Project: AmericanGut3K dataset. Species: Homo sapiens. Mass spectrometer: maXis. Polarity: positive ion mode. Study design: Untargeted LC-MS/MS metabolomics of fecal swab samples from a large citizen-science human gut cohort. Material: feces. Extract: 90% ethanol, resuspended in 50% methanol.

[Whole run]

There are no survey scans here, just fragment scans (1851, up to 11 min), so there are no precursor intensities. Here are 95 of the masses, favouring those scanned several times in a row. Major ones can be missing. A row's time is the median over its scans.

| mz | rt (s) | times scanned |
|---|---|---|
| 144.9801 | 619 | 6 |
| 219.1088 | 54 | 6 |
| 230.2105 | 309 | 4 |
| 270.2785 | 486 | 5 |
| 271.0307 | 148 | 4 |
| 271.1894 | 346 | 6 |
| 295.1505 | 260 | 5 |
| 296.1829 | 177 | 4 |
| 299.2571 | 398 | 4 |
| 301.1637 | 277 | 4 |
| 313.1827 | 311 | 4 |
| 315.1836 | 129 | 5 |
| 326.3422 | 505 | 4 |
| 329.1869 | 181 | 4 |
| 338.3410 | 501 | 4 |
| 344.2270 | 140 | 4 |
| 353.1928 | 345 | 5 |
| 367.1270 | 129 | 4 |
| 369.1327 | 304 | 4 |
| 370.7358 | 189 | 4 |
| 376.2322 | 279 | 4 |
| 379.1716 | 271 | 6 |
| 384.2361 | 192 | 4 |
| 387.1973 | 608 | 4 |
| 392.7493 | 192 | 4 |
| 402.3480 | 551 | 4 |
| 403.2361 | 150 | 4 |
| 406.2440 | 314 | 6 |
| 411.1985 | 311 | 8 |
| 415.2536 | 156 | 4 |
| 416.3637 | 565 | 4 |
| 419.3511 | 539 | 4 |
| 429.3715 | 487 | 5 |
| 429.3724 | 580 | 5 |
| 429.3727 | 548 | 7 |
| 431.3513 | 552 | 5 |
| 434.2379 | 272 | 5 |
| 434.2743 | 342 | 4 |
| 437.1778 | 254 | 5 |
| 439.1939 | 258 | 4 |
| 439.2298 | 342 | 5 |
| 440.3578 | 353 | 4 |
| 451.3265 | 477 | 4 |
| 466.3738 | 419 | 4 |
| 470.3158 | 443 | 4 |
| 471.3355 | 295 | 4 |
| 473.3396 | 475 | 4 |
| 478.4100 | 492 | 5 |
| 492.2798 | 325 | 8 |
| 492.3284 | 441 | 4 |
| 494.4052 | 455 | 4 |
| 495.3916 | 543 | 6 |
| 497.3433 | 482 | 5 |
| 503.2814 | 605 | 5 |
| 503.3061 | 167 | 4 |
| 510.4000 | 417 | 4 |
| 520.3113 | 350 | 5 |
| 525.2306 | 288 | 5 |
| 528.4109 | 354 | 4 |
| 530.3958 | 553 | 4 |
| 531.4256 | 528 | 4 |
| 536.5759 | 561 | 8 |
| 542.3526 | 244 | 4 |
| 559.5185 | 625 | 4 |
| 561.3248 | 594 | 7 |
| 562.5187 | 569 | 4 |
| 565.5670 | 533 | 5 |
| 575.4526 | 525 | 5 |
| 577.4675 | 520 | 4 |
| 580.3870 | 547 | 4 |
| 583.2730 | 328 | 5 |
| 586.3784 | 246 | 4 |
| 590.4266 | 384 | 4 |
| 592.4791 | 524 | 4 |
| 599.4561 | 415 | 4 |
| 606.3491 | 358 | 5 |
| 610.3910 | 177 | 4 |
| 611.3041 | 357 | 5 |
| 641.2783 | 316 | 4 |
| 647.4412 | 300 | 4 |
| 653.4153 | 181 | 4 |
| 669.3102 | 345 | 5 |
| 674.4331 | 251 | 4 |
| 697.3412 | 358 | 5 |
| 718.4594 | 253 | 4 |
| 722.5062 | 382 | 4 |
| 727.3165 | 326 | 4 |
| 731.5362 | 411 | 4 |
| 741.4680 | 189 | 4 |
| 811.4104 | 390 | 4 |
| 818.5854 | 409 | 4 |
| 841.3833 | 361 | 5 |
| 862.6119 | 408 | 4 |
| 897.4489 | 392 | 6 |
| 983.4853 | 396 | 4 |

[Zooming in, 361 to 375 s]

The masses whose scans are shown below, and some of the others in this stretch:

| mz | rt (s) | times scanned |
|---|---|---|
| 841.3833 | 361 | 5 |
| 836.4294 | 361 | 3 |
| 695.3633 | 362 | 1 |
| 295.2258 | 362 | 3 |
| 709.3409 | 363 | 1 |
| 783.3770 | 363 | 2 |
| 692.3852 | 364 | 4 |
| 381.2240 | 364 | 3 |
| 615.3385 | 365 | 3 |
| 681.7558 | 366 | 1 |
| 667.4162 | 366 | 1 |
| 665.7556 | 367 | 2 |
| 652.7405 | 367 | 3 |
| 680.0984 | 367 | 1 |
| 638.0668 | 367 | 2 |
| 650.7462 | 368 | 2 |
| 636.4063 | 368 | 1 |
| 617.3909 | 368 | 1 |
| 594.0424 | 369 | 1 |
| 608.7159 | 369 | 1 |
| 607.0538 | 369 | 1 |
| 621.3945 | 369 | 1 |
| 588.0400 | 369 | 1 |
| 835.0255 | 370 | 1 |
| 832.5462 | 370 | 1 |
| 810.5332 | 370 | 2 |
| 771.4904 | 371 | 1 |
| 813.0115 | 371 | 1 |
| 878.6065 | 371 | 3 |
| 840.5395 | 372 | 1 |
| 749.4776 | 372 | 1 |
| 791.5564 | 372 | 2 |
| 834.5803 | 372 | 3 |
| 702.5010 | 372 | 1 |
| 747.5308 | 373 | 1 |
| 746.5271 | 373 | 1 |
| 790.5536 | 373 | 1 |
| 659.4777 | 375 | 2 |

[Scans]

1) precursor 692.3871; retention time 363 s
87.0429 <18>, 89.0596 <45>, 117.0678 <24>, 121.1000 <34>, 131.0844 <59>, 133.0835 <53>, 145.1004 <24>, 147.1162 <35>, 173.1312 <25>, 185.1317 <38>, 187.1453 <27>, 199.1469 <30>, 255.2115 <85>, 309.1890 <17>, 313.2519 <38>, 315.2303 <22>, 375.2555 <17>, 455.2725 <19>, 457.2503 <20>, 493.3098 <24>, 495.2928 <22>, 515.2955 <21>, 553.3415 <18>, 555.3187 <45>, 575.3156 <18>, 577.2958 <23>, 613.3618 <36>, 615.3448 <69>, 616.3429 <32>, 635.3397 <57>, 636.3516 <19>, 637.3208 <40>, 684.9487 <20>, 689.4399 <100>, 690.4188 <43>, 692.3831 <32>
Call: Best ion formula, uncertain: C33H58NO14+. This scan alone may not settle the call.
Peak formulas, by exact mass:
- m/z 87.0429 C4H7O2+
- m/z 89.0596 C4H9O2+
- m/z 121.1000 C9H13+
- m/z 131.0844 C10H11+
- m/z 145.1004 C11H13+
- m/z 147.1162 C11H15+
- m/z 173.1312 C13H17+
- m/z 185.1317 C14H17+
- m/z 199.1469 C15H19+
- m/z 255.2115 C19H27+
- m/z 309.1890 C14H29O7+
- m/z 313.2519 C22H33O+
- m/z 315.2303 C21H31O2+
- m/z 375.2555 C26H33NO+•
- m/z 495.2928 C27H43O8+ (loss of C6H15NO6)
- m/z 577.2958 C31H45O10+
- m/z 616.3429 C31H52O12+•
- m/z 692.3831 C33H58NO14+ (precursor)

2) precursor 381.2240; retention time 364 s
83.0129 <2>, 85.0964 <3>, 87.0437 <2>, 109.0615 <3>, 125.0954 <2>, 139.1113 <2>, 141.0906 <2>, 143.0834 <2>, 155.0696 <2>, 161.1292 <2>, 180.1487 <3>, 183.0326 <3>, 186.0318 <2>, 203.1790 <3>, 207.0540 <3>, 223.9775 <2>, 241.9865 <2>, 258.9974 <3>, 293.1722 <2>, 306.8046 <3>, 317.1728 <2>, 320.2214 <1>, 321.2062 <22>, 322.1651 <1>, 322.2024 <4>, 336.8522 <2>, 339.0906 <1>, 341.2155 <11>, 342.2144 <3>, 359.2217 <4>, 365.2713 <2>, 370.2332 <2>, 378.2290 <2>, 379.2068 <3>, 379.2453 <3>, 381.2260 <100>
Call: Best ion formula, uncertain: C19H34NaO6+.

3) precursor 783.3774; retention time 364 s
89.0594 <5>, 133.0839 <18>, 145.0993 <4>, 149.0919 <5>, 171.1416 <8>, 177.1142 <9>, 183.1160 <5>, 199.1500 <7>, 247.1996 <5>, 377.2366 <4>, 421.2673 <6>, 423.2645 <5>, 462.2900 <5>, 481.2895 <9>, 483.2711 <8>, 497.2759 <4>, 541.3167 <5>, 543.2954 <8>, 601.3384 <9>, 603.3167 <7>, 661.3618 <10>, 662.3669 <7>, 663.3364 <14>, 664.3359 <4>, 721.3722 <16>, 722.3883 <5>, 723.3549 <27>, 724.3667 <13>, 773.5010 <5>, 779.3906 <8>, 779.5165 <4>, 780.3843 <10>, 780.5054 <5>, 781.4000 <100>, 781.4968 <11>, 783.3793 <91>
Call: Losses from the precursor: C2H4O2 to 723.3549. By mass alone: 89.0594 C4H9O2+.

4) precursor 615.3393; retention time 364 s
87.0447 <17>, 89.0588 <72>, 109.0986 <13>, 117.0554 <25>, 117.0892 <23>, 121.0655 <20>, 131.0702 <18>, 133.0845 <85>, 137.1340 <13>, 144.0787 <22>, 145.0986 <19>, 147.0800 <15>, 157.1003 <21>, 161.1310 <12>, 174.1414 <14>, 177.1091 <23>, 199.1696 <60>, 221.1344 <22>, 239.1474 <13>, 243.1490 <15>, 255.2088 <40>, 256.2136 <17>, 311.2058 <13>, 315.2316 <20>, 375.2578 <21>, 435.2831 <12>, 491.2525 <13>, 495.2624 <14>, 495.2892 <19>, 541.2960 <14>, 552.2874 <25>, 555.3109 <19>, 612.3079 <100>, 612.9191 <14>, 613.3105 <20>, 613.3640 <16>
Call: Best ion formula, uncertain: C31H51O12+. This scan alone may not settle the call.

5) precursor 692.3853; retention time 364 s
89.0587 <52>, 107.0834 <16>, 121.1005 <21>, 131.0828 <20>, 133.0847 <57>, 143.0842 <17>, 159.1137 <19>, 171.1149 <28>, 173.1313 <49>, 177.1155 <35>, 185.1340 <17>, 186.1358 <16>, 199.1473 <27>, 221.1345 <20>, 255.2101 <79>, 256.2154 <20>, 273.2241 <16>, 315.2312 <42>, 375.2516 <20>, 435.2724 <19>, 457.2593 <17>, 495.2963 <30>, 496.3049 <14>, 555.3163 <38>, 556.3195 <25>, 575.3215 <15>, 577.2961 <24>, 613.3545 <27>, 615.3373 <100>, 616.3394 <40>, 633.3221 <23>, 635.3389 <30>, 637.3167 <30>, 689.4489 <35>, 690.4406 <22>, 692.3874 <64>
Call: Best ion formula, uncertain: C33H58NO14+.
Peak formulas, by exact mass:
- m/z 89.0587 C4H9O2+
- m/z 121.1005 C9H13+
- m/z 133.0847 C6H13O3+
- m/z 143.0842 C11H11+
- m/z 173.1313 C13H17+
- m/z 199.1473 C15H19+
- m/z 255.2101 C19H27+
- m/z 315.2312 C21H31O2+
- m/z 375.2516 C23H35O4+
- m/z 435.2724 C25H39O6+
- m/z 495.2963 C27H43O8+ (loss of C6H15NO6)
- m/z 496.3049 C30H42NO5+
- m/z 555.3163 C29H47O10+ (loss of C4H11NO4)
- m/z 556.3195 C29H48O10+•
- m/z 575.3215 C32H47O9+
- m/z 577.2961 C31H45O10+
- m/z 613.3545 C32H53O11+ (loss of CH5NO3)
- m/z 615.3373 C31H51O12+ (loss of C2H7NO2)
- m/z 692.3874 C33H58NO14+ (precursor)

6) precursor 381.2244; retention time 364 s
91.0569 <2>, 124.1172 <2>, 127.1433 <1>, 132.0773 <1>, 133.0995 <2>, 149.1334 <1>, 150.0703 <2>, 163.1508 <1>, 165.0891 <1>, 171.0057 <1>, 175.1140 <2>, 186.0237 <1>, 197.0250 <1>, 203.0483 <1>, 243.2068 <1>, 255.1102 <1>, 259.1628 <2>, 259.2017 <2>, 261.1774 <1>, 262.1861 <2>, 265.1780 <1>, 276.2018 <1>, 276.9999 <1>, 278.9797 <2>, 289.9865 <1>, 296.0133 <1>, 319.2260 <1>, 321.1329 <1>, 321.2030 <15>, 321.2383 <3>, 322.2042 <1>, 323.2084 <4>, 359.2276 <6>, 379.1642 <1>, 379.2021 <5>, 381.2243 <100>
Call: Best ion formula, uncertain: C19H34NaO6+.

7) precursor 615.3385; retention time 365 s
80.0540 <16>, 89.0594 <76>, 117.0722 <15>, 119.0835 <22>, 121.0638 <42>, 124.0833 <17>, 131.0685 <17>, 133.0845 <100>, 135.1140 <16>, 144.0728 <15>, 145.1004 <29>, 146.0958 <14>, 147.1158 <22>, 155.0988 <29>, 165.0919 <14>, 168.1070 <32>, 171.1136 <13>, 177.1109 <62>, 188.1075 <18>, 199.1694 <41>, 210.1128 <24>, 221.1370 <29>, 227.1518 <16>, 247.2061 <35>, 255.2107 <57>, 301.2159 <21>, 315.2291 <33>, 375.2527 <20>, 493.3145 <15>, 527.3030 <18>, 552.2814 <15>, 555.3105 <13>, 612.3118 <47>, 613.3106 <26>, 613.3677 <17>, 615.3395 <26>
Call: Best ion formula, uncertain: C31H51O12+. This scan alone may not settle the call.

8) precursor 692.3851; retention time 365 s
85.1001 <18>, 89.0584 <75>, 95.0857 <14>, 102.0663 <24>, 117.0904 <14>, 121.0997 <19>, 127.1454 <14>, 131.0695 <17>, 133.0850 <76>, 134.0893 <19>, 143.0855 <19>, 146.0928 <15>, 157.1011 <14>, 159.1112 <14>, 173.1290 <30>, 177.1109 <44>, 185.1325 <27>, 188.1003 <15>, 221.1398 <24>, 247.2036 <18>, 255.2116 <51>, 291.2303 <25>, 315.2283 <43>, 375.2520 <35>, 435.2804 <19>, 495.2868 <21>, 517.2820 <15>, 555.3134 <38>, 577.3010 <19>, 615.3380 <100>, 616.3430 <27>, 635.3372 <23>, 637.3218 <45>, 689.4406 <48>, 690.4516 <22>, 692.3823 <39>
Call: Best ion formula, uncertain: C33H58NO14+.
Peak formulas, by exact mass:
- m/z 85.1001 C6H13+
- m/z 95.0857 C7H11+
- m/z 117.0904 C6H13O2+
- m/z 131.0695 C6H11O3+
- m/z 133.0850 C6H13O3+
- m/z 143.0855 C11H11+
- m/z 157.1011 C12H13+
- m/z 185.1325 C14H17+
- m/z 221.1398 C13H19NO2+•
- m/z 247.2036 C17H27O+
- m/z 255.2116 C19H27+
- m/z 291.2303 C19H31O2+
- m/z 375.2520 C23H35O4+
- m/z 517.2820 C22H45O13+ (loss of C11H13NO)
- m/z 555.3134 C29H47O10+ (loss of C4H11NO4)
- m/z 577.3010 C31H45O10+
- m/z 615.3380 C31H51O12+ (loss of C2H7NO2)
- m/z 692.3823 C33H58NO14+ (precursor)

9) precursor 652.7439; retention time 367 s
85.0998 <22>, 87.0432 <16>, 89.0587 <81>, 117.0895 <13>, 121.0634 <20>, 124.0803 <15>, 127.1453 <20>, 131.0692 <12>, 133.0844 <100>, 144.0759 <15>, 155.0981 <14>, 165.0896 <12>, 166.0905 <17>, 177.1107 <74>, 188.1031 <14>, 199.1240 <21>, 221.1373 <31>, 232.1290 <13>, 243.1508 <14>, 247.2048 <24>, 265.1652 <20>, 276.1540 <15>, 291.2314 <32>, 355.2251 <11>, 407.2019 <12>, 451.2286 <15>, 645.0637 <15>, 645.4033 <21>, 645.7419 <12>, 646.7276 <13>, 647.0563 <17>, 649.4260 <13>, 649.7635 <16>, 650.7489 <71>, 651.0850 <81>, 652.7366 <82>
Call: By mass alone: 144.0759 C5H10N3O2+, 89.0587 C4H9O2+, 87.0432 C4H7O2+. Commonly read as 89.0587 (polyethylene glycol unit), though other structures fit.

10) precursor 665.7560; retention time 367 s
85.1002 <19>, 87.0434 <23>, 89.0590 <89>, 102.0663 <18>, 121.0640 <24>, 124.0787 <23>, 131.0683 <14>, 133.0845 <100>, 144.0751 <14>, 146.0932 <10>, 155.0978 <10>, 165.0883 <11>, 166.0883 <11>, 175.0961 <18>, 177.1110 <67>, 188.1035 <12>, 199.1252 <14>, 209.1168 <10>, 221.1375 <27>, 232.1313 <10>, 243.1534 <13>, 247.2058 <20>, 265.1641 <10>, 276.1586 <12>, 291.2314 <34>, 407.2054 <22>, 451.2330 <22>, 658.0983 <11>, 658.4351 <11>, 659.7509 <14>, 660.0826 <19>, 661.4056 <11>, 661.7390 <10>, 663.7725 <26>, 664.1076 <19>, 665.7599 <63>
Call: By mass alone: 89.0590 C4H9O2+, 87.0434 C4H7O2+, 85.1002 C6H13+. Commonly read as 89.0590 (polyethylene glycol unit), though other structures fit.

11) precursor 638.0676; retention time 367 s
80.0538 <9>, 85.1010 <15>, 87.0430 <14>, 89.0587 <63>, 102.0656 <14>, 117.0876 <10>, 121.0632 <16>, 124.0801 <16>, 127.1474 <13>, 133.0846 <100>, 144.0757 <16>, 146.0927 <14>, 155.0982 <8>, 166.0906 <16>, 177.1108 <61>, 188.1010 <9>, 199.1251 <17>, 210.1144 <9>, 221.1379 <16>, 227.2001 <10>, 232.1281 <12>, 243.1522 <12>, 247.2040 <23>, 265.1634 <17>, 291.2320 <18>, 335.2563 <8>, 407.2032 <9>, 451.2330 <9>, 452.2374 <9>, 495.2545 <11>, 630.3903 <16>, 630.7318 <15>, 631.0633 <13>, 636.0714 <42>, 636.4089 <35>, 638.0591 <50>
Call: By mass alone: 144.0757 C5H10N3O2+, 127.1474 C9H19+, 102.0656 C3H8N3O+, 89.0587 C4H9O2+, 87.0430 C4H7O2+, 85.1010 C6H13+. Commonly read as 89.0587 (polyethylene glycol unit), though other structures fit.

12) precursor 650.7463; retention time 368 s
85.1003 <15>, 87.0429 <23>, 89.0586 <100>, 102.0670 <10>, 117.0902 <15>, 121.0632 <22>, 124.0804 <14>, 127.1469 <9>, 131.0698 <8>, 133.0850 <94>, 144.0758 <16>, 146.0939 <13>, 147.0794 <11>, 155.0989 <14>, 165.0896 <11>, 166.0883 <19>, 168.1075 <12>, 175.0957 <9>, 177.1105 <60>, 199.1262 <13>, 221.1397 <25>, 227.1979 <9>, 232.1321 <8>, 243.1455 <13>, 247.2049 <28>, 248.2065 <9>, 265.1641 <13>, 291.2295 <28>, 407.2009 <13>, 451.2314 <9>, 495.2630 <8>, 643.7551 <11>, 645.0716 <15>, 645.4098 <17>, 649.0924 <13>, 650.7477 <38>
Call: By mass alone: 144.0758 C5H10N3O2+, 127.1469 C9H19+, 89.0586 C4H9O2+, 87.0429 C4H7O2+, 85.1003 C6H13+. Commonly read as 89.0586 (polyethylene glycol unit), though other structures fit.

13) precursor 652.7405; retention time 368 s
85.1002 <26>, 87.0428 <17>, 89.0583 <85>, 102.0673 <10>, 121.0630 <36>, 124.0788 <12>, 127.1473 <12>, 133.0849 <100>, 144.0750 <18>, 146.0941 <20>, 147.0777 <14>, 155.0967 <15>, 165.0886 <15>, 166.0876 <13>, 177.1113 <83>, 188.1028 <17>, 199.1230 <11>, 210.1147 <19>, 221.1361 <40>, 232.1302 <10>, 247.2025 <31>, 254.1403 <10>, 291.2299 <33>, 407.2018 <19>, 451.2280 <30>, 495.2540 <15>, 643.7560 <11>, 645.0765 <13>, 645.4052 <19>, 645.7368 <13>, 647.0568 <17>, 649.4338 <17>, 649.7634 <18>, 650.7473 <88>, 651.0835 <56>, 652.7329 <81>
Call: By mass alone: 127.1473 C9H19+, 87.0428 C4H7O2+, 85.1002 C6H13+.

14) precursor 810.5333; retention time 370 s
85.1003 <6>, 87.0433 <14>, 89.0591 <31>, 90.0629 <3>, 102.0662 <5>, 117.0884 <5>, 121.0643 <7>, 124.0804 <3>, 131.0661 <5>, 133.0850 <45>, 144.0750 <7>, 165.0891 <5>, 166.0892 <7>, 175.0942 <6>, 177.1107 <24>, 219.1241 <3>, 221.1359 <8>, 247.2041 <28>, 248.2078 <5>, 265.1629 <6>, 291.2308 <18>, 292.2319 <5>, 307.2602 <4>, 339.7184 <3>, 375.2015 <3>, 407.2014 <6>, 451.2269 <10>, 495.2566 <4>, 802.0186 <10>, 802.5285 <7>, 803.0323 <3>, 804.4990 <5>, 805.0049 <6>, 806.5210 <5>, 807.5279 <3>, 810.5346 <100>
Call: By mass alone: 89.0591 C4H9O2+, 87.0433 C4H7O2+, 85.1003 C6H13+. Commonly read as 89.0591 (polyethylene glycol unit), though other structures fit.

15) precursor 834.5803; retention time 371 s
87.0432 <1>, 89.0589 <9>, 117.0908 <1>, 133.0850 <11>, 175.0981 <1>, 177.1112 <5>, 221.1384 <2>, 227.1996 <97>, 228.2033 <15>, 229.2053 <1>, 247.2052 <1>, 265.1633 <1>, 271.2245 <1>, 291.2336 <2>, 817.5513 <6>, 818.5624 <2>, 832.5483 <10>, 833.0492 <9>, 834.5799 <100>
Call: [M+NH4]+ of C40H80O16; probably CCCCCCCCCCCC(=O)OCCOCCOCCOCCOCCOCCOCCOCCOCCOCCOCCOCCOCCOCCO or a near isomer.
Peak formulas, by exact mass:
- m/z 89.0589 C4H9O2+
- m/z 133.0850 C6H13O3+
- m/z 227.1996 C14H27O2+
- m/z 817.5513 C40H81O16+ (loss of NH3)
- m/z 834.5799 C40H84NO16+ (precursor)

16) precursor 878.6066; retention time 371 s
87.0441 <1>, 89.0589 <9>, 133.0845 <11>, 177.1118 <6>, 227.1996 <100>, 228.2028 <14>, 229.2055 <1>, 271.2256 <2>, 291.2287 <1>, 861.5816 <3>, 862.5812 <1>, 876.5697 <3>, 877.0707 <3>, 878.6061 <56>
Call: [M+NH4]+ of C42H84O17; probably CCCCCCCCCCCC(=O)OCCOCCOCCOCCOCCOCCOCCOCCOCCOCCOCCOCCOCCOCCOCCO or a near isomer.
Peak formulas, by exact mass:
- m/z 89.0589 C4H9O2+
- m/z 227.1996 C14H27O2+
- m/z 878.6061 C42H88NO17+ (precursor)

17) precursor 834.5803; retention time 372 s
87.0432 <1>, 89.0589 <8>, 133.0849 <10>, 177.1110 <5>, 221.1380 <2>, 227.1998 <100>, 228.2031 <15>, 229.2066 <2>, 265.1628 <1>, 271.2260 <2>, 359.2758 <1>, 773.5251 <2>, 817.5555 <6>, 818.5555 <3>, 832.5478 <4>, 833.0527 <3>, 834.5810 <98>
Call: [M+NH4]+ of C40H80O16; probably CCCCCCCCCCCC(=O)OCCOCCOCCOCCOCCOCCOCCOCCOCCOCCOCCOCCOCCOCCO or a near isomer.
Peak formulas, by exact mass:
- m/z 89.0589 C4H9O2+
- m/z 133.0849 C6H13O3+
- m/z 227.1998 C14H27O2+
- m/z 817.5555 C40H81O16+ (loss of NH3)
- m/z 834.5810 C40H84NO16+ (precursor)

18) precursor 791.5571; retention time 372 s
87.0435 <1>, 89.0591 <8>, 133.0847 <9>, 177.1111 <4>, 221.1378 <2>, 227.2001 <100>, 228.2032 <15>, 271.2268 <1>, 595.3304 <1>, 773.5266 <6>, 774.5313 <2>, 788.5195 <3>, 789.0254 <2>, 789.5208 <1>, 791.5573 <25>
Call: Tentatively CCCCCCCCCCCC(=O)OCCOCCOCCOCCOCCOCCOCCOCCOCCOCCOCCOCCOCCO or a related isomer (C38H76O15, [M+NH4]+). What was isolated is the M+1 isotope of that ion.

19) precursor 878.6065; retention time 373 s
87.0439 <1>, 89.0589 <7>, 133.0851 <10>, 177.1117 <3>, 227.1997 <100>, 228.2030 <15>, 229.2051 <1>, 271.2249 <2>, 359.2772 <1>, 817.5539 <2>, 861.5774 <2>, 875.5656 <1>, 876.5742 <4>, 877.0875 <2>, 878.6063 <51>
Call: [M+NH4]+ of C42H84O17; probably CCCCCCCCCCCC(=O)OCCOCCOCCOCCOCCOCCOCCOCCOCCOCCOCCOCCOCCOCCOCCO or a near isomer.
Peak formulas, by exact mass:
- m/z 89.0589 C4H9O2+
- m/z 133.0851 C6H13O3+
- m/z 227.1997 C14H27O2+
- m/z 878.6063 C42H88NO17+ (precursor)

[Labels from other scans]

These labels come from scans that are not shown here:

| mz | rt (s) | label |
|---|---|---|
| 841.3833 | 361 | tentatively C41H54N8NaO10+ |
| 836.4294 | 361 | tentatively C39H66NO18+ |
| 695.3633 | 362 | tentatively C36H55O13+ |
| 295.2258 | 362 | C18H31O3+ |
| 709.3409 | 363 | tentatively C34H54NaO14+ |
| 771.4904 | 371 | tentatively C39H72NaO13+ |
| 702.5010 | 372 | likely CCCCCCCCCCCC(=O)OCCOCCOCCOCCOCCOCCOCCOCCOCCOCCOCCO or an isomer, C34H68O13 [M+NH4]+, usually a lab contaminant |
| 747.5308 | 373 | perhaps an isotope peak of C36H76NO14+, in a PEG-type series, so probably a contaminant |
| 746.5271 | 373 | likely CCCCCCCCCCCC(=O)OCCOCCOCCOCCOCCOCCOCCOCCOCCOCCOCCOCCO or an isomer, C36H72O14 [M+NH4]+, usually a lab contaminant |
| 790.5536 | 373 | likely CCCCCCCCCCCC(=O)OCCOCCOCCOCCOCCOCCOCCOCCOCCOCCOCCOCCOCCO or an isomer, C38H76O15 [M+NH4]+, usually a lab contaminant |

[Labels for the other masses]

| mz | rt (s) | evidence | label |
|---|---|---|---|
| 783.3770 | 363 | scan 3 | unknown |
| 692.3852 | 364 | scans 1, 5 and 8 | tentatively C33H58NO14+ |
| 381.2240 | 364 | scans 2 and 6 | tentatively C19H34NaO6+ |
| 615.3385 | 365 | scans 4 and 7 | tentatively C31H51O12+ |
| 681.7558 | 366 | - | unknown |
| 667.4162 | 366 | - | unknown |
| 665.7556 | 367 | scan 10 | unknown |
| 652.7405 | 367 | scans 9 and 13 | unknown |
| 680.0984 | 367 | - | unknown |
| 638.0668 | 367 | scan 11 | unknown |
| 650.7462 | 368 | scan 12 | unknown |
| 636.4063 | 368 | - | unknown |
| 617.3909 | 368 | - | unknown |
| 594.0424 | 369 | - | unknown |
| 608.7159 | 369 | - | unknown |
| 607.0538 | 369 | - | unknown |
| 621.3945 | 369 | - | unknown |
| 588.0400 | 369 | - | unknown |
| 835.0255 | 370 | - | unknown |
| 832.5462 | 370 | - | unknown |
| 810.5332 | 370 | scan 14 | unknown |
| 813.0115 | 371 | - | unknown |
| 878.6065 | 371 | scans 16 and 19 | likely CCCCCCCCCCCC(=O)OCCOCCOCCOCCOCCOCCOCCOCCOCCOCCOCCOCCOCCOCCOCCO or an isomer, C42H84O17 [M+NH4]+, usually a lab contaminant |
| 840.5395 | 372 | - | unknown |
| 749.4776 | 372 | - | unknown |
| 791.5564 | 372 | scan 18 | perhaps an isotope peak of C38H80NO15+, in a PEG-type series, so probably a contaminant |
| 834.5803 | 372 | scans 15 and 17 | likely CCCCCCCCCCCC(=O)OCCOCCOCCOCCOCCOCCOCCOCCOCCOCCOCCOCCOCCOCCO or an isomer, C40H80O16 [M+NH4]+, usually a lab contaminant |
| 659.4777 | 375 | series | likely a PEG-type polymer or detergent, one of a series 44.026 Da apart in neutral mass |